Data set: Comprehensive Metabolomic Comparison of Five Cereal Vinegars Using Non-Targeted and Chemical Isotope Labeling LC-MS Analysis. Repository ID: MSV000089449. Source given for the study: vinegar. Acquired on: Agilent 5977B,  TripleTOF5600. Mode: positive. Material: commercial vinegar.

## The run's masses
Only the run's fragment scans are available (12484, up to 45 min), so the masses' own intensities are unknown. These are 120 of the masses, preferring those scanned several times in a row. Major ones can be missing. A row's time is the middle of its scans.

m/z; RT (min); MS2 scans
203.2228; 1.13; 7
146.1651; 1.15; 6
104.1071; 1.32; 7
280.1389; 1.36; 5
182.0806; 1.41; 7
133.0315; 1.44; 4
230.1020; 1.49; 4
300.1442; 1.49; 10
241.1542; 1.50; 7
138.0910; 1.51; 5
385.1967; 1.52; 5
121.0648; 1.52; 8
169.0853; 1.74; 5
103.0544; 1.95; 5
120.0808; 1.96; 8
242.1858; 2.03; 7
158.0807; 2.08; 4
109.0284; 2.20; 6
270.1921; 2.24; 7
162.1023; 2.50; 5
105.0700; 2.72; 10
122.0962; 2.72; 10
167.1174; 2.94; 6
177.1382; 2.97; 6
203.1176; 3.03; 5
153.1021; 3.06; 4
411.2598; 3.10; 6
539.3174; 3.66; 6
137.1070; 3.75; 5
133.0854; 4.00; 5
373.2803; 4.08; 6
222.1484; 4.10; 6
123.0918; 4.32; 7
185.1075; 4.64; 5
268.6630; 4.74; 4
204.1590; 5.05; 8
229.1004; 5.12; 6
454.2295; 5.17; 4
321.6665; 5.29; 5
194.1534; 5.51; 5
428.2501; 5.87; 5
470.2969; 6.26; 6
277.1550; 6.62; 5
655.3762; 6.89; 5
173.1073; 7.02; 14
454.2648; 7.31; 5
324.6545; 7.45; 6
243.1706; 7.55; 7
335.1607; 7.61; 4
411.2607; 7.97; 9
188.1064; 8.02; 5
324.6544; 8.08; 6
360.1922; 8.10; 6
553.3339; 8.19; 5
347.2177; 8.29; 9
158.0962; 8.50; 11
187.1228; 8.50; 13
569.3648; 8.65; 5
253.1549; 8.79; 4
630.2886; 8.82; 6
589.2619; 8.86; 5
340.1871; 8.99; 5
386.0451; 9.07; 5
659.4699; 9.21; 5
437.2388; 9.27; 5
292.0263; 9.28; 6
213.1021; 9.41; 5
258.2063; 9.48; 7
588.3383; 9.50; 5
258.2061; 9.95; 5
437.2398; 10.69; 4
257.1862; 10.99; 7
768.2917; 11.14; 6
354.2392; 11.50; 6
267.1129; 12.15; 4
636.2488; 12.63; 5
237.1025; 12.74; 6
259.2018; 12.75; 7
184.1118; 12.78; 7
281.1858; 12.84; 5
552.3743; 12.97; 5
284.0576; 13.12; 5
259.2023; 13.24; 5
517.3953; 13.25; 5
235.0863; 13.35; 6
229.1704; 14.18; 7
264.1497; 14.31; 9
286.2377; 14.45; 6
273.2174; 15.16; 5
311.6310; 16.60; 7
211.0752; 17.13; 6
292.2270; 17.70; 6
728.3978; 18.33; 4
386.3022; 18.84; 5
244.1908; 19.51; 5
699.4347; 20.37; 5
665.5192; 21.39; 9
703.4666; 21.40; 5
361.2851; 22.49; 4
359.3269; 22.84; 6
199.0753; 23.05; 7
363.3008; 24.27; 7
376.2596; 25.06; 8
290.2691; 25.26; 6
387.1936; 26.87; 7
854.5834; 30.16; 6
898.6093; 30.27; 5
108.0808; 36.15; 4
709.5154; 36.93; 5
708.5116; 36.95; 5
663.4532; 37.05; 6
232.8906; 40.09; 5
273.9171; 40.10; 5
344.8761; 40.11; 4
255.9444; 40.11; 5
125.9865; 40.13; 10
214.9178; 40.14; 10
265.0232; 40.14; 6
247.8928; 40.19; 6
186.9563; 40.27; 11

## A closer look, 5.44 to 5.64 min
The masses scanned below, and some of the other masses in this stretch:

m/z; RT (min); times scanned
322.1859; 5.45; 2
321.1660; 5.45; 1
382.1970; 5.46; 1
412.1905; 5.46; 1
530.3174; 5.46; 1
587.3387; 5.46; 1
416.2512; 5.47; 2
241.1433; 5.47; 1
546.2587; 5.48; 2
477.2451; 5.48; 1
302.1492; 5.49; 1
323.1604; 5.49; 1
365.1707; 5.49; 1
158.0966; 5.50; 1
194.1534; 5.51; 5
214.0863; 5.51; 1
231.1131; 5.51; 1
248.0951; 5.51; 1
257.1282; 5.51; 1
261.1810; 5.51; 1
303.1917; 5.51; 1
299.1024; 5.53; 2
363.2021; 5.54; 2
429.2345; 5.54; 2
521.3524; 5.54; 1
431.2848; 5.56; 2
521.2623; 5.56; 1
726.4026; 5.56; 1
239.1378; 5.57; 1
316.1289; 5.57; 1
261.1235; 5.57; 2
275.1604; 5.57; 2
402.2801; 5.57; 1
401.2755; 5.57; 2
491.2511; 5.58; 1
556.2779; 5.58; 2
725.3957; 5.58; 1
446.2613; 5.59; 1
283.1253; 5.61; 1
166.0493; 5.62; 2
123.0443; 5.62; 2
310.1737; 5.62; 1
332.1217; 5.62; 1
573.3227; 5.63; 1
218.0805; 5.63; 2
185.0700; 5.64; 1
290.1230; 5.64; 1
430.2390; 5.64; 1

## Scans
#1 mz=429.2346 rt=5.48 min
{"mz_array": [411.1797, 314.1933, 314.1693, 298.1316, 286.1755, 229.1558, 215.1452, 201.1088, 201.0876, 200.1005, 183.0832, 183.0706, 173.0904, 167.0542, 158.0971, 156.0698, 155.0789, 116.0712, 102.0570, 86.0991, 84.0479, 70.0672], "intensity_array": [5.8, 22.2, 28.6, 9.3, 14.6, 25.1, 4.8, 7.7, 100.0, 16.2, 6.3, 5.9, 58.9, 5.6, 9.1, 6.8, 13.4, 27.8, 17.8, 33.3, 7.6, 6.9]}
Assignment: Fragments with one fitting formula: 158.0971 C11H12N+, 116.0712 C5H10NO2+. No formula scored well. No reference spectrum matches.

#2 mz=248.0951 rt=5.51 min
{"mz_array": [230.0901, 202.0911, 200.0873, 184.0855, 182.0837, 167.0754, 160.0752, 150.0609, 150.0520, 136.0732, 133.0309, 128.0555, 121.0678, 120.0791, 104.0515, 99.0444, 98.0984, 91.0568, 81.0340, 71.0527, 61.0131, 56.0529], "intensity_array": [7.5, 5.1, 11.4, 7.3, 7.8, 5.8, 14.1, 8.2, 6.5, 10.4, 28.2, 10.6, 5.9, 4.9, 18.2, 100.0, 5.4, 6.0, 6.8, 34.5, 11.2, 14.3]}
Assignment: C10H18NO4S+; most likely C10H17NO4S as [M+H]+. No structure assigned. Likely class: Carboxylic acids and derivatives.
Possible structures for C10H17NO4S [M+H]+ (probability):
- 4-methylsulfanyl-2-(4-oxopentanoylamino)butanoic acid, CSCCC(NC(=O)CCC(C)=O)C(=O)O (in silico) (18%)
- none of these (82%)
Peak formulas, by exact mass:
- 81.0340: C5H5O+
- 91.0568: C4H11S+
- 99.0444: C5H7O2+
- 121.0678: C5H13OS+
- 133.0309: C5H9O2S+
- 160.0752: C10H10NO+
- 182.0837: C6H16NO3S+
- 202.0911: C9H16NO2S+

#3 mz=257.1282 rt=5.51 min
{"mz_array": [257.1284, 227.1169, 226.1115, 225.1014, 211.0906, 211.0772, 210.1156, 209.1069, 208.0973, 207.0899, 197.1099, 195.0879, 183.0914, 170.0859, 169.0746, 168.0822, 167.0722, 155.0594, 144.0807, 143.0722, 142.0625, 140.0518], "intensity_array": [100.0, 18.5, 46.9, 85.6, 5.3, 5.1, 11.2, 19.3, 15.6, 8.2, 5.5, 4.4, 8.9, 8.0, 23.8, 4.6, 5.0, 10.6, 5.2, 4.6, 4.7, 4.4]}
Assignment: Ion formula C15H17N2O2+; adduct and structure open.
Peak formulas, by exact mass:
- 144.0807: C10H10N+
- 155.0594: C10H7N2+
- 183.0914: C12H11N2+
- 209.1069: C14H13N2+
- 210.1156: C14H14N2+•
- 225.1014: C14H13N2O+
- 226.1115: C14H14N2O+•
- 257.1284: C15H17N2O2+ (precursor)

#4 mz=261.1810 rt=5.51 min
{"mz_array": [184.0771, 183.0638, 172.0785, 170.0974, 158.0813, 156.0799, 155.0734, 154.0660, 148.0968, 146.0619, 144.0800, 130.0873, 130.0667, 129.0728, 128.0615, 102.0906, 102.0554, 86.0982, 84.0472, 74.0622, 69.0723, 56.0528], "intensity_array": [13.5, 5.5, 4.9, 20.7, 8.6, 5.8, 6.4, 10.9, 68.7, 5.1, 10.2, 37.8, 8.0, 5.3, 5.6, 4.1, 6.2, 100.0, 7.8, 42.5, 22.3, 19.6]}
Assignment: Best ion formula, uncertain: C12H25N2O4+. This scan alone may not settle the call. Some main peaks are unassigned, so the spectrum may be mixed.

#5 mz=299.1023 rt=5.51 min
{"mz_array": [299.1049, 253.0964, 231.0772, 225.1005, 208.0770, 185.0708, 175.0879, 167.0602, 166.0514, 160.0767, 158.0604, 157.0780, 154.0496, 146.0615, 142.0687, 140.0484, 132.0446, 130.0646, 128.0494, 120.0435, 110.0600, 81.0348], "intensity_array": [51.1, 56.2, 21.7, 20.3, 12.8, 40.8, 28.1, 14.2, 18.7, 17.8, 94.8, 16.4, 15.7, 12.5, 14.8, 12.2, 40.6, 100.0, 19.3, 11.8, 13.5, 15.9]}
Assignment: Ion formula C16H15N2O4+; adduct and structure open.
Peak formulas, by exact mass:
- 110.0600: C6H8NO+
- 120.0435: C7H6NO+
- 128.0494: C9H6N+
- 130.0646: C9H8N+
- 132.0446: C8H6NO+
- 140.0484: C10H6N+
- 154.0496: C7H8NO3+
- 158.0604: C10H8NO+
- 160.0767: C10H10NO+
- 166.0514: C11H6N2+•
- 167.0602: C11H7N2+
- 175.0879: C10H11N2O+
- 185.0708: C11H9N2O+
- 208.0770: C14H10NO+
- 231.0772: C12H11N2O3+
- 253.0964: C15H13N2O2+
- 299.1049: C16H15N2O4+ (precursor)

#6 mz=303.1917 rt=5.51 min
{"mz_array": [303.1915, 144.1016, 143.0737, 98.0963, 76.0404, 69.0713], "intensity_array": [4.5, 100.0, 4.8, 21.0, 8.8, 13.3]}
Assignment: C14H27N2O5+; most likely C14H26N2O5 as [M+H]+. No structure assigned.
Peak formulas, by exact mass:
- 76.0404: C2H6NO2+
- 98.0963: C6H12N+
- 144.1016: C7H14NO2+
- 303.1915: C14H27N2O5+ (precursor)

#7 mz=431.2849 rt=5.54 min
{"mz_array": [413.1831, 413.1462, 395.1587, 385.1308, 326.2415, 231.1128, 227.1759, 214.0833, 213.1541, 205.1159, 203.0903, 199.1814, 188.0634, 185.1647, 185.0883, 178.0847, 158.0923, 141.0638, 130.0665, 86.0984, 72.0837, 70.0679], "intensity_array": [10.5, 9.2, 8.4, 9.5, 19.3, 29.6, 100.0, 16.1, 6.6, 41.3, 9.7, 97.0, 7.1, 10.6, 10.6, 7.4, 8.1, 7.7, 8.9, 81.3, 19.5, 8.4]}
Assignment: C20H39N4O6+; most likely C20H38N4O6 as [M+H]+. No structure assigned.
Peak formulas, by exact mass:
- 158.0923: C6H12N3O2+
- 185.1647: C10H21N2O+
- 199.1814: C11H23N2O+
- 214.0833: C8H12N3O4+
- 227.1759: C12H23N2O2+
- 231.1128: C13H15N2O2+
- 326.2415: C17H32N3O3+

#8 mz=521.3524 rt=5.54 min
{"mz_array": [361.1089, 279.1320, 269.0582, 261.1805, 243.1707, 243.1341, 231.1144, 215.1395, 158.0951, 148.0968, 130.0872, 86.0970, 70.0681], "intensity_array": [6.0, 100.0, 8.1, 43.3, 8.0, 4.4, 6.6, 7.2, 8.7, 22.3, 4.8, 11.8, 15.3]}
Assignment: Fragments with one fitting formula: 148.0968 C6H14NO3+, 86.0970 C5H12N+. No formula scored well. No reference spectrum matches.

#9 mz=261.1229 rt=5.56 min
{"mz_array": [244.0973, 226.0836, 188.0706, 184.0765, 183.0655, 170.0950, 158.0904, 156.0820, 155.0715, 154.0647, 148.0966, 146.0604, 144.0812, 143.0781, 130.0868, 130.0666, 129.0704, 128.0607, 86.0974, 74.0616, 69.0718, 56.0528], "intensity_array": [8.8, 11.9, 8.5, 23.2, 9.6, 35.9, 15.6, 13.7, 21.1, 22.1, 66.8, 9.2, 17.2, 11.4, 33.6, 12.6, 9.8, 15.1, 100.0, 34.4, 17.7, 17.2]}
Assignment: Level 4: C14H17N2O3+.
Peak formulas, by exact mass:
- 86.0974: C5H12N+
- 129.0704: C10H9+
- 130.0868: C6H12NO2+
- 144.0812: C10H10N+
- 146.0604: C9H8NO+
- 154.0647: C11H8N+
- 155.0715: C8H11O3+
- 156.0820: C11H10N+
- 184.0765: C12H10NO+
- 188.0706: C11H10NO2+
- 244.0973: C14H14NO3+

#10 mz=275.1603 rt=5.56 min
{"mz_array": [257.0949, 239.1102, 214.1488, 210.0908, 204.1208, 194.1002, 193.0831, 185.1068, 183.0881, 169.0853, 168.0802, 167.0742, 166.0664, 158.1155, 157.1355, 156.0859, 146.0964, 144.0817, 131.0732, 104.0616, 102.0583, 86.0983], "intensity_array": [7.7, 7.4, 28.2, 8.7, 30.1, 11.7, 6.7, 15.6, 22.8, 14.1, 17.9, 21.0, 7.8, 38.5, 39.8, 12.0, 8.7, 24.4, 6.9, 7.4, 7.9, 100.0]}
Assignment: Fragments with one fitting formula: 144.0817 C10H10N+. No formula scored well. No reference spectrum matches.

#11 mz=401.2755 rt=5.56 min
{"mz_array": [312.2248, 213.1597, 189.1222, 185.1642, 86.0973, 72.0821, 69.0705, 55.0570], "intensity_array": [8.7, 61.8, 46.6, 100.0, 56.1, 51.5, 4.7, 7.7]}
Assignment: C19H37N4O5+; most likely C19H36N4O5 as [M+H]+. No structure assigned. Likely class: Polypeptides.
Peak formulas, by exact mass:
- 69.0705: C5H9+
- 86.0973: C5H12N+
- 185.1642: C10H21N2O+
- 189.1222: C8H17N2O3+
- 213.1597: C11H21N2O2+

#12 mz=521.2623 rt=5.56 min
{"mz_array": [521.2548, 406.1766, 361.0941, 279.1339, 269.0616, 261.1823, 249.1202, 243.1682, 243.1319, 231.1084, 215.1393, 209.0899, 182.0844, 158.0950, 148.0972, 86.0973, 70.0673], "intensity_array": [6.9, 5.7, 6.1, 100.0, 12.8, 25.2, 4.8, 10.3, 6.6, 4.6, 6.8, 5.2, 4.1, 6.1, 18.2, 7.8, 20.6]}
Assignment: Best ion formula, uncertain: C25H37N4O8+. This scan alone may not settle the call.
Peak formulas, by exact mass:
- 86.0973: C5H12N+
- 148.0972: C6H14NO3+
- 215.1393: C10H19N2O3+
- 231.1084: C8H15N4O4+
- 249.1202: C8H17N4O5+
- 261.1823: C12H25N2O4+
- 279.1339: C14H19N2O4+
- 361.0941: C18H17O8+
- 406.1766: C23H24N3O4+
- 521.2548: C25H37N4O8+ (precursor)

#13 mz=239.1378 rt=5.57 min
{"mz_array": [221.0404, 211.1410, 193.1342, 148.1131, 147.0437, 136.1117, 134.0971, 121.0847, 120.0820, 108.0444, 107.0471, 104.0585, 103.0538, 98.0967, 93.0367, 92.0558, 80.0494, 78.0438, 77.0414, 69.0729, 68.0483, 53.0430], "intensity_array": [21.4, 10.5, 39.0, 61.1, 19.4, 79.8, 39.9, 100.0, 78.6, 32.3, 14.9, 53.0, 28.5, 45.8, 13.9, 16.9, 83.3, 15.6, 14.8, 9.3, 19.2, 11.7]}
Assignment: Best ion formula, uncertain: C12H19N2O3+.
Peak formulas, by exact mass:
- 68.0483: C4H6N+
- 80.0494: C5H6N+
- 98.0967: C6H12N+
- 103.0538: C8H7+
- 108.0444: C6H6NO+
- 120.0820: C8H10N+
- 134.0971: C9H12N+
- 136.1117: C9H14N+
- 147.0437: C9H7O2+
- 148.1131: C10H14N+
- 193.1342: C11H17N2O+

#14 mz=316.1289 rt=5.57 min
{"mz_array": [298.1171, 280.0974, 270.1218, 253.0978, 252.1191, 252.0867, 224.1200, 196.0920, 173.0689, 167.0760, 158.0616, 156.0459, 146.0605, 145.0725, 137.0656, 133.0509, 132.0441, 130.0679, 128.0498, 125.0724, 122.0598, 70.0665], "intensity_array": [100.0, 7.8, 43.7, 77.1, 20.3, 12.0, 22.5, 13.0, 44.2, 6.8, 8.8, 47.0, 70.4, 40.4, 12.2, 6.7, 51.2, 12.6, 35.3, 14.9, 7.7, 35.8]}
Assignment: C16H18N3O4+; most likely C16H17N3O4 as [M+H]+. No structure assigned.
Possible structures for C16H17N3O4 [M+H]+ (probability):
- Asperochramide D, O=C1NC(CC2(O)C(=O)Nc3ccccc32)C(=O)N2CCCC12 (17%)
- O=C1C2CC3(O)c4cccc(O)c4NC3N2C(=O)C2CCCN12 (in silico) (3%)
- none of these (80%)
Peak formulas, by exact mass:
- 122.0598: C7H8NO+
- 128.0498: C9H6N+
- 132.0441: C8H6NO+
- 146.0605: C9H8NO+
- 224.1200: C14H14N3+
- 253.0978: C15H13N2O2+
- 270.1218: C15H16N3O2+
- 298.1171: C16H16N3O3+

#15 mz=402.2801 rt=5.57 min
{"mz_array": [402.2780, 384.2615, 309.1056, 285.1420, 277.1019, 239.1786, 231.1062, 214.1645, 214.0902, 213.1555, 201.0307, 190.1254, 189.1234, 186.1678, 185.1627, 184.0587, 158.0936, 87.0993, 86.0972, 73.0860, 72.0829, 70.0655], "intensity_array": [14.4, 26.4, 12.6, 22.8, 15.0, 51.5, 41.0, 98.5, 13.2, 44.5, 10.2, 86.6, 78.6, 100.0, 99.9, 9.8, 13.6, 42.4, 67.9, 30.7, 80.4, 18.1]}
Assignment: Best ion formula, uncertain: C19H37N4O5+. What was isolated is the M+1 isotope of that ion.

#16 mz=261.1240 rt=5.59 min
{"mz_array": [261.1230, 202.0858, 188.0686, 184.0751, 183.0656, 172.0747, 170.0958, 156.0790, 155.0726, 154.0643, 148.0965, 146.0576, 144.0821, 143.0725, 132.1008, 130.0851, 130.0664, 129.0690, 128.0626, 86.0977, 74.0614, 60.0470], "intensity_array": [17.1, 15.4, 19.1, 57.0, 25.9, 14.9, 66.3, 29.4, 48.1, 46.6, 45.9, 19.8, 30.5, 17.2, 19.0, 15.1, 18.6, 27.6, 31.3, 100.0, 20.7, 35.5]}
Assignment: Fragments with one fitting formula: 130.0664 C9H8N+. Often a marker: 130.0664 (indole methylene); isomers are possible. No formula scored well. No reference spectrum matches.

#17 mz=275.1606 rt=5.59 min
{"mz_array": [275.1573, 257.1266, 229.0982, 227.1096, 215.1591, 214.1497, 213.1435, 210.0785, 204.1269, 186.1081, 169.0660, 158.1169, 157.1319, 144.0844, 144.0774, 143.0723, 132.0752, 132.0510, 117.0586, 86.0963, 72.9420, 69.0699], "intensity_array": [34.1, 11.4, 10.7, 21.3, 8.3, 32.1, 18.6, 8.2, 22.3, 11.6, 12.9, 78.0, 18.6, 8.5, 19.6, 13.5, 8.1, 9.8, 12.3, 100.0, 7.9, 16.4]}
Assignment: Fragments with one fitting formula: 86.0963 C5H12N+, 69.0699 C5H9+. Often a marker: 86.0963 (leucine or isoleucine immonium); isomers are possible. No formula scored well. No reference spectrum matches.

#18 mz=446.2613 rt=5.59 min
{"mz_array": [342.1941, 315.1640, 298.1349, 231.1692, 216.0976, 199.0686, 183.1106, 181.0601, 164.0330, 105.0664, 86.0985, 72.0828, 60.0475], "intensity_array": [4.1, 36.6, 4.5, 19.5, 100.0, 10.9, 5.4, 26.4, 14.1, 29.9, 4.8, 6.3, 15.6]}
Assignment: C19H36N5O7+; most likely C19H35N5O7 as [M+H]+. No structure assigned. Likely class: Carboxylic acids and derivatives.
Peak formulas, by exact mass:
- 105.0664: C3H9N2O2+
- 164.0330: C6H4N4O2+•
- 181.0601: C8H9N2O3+
- 216.0976: C8H14N3O4+
- 298.1349: C8H20N5O7+
- 315.1640: C13H23N4O5+
- 342.1941: C18H24N5O2+

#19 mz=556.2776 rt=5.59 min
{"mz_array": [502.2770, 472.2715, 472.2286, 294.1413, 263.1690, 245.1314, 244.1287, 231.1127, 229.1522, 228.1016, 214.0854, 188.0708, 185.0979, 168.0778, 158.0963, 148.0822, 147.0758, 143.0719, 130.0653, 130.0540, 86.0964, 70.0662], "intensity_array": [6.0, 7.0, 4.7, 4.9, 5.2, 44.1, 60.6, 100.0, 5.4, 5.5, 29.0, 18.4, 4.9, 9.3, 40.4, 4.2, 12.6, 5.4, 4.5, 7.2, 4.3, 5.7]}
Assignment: Fragments with one fitting formula: 158.0963 C11H12N+, 147.0758 C5H11N2O3+, 70.0662 C4H8N+. No formula scored well. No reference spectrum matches.

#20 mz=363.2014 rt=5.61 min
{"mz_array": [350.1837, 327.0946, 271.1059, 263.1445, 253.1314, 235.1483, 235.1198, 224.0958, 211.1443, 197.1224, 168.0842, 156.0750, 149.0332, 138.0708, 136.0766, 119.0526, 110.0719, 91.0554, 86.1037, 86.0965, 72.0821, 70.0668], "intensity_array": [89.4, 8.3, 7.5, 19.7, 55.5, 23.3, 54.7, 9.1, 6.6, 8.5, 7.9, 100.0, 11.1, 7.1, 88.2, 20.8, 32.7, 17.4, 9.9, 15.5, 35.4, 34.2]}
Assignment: Fragments with one fitting formula: 136.0766 C8H10NO+, 91.0554 C7H7+, 86.0965 C5H12N+. Often a marker: 136.0766 (tyrosine immonium), 91.0554 (benzyl or tropylium), 86.0965 (leucine or isoleucine immonium); isomers are possible. No formula scored well. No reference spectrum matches.

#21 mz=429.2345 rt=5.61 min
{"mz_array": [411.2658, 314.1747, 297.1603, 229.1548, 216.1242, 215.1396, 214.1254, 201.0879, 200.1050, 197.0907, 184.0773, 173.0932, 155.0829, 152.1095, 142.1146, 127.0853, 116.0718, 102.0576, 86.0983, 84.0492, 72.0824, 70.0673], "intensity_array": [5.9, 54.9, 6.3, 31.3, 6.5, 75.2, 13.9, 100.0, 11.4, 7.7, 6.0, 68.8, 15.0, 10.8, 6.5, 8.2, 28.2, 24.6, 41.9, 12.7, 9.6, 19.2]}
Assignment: Best ion formula, uncertain: C19H33N4O7+.
Peak formulas, by exact mass:
- 116.0718: C5H10NO2+
- 173.0932: C7H13N2O3+
- 197.0907: C9H13N2O3+
- 201.0879: C8H13N2O4+
- 215.1396: C10H19N2O3+
- 216.1242: C10H18NO4+
- 229.1548: C11H21N2O3+
- 297.1603: C18H21N2O2+

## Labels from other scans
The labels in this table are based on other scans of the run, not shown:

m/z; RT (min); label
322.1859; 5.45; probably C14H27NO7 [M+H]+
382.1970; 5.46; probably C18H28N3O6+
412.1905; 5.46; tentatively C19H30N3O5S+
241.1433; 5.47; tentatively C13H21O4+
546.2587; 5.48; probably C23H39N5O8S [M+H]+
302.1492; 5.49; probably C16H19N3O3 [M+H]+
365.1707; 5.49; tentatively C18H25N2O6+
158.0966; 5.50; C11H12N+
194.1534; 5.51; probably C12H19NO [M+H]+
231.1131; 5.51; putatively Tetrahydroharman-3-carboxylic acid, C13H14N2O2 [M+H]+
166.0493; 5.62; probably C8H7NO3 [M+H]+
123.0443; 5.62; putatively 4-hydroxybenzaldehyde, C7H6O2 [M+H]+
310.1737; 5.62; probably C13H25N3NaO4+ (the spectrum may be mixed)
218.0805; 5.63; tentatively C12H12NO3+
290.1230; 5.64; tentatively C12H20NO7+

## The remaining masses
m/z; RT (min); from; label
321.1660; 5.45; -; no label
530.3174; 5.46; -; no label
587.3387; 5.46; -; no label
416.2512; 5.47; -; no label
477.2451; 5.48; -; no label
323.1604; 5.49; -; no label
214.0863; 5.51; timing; probably [M+H-NH3]+ of the molecule that gives 231.1131 (putatively Tetrahydroharman-3-carboxylic acid)
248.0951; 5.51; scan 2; probably C10H17NO4S [M+H]+
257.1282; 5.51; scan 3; C15H17N2O2+
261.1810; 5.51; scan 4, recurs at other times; tentatively C12H25N2O4+ (the spectrum may be mixed) (perhaps background, or a peak's tail)
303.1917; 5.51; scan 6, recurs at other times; probably C14H26N2O5 [M+H]+ (perhaps background, or a peak's tail)
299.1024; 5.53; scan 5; C16H15N2O4+
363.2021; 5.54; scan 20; no label
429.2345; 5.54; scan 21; tentatively C19H33N4O7+
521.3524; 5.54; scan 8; no label
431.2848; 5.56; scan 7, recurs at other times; probably C20H38N4O6 [M+H]+ (perhaps background, or a peak's tail)
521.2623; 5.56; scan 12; tentatively C25H37N4O8+
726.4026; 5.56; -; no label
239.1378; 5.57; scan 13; tentatively C12H19N2O3+
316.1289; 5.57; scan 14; probably C16H17N3O4 [M+H]+
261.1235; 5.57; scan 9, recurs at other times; C14H17N2O3+ (perhaps background, or a peak's tail)
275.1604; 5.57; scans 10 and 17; no label
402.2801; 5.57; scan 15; perhaps an isotope peak of C19H37N4O5+
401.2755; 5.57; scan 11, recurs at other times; probably C19H36N4O5 [M+H]+ (perhaps background, or a peak's tail)
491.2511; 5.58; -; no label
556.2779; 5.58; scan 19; no label
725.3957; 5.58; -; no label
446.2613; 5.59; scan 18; probably C19H35N5O7 [M+H]+
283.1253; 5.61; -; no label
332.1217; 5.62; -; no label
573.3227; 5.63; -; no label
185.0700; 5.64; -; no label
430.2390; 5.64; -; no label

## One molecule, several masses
- At 5.51 min, 2 masses probably come from one molecule, putatively Tetrahydroharman-3-carboxylic acid (C13H14N2O2): 231.1131 [M+H]+ and 214.0863 [M+H-NH3]+.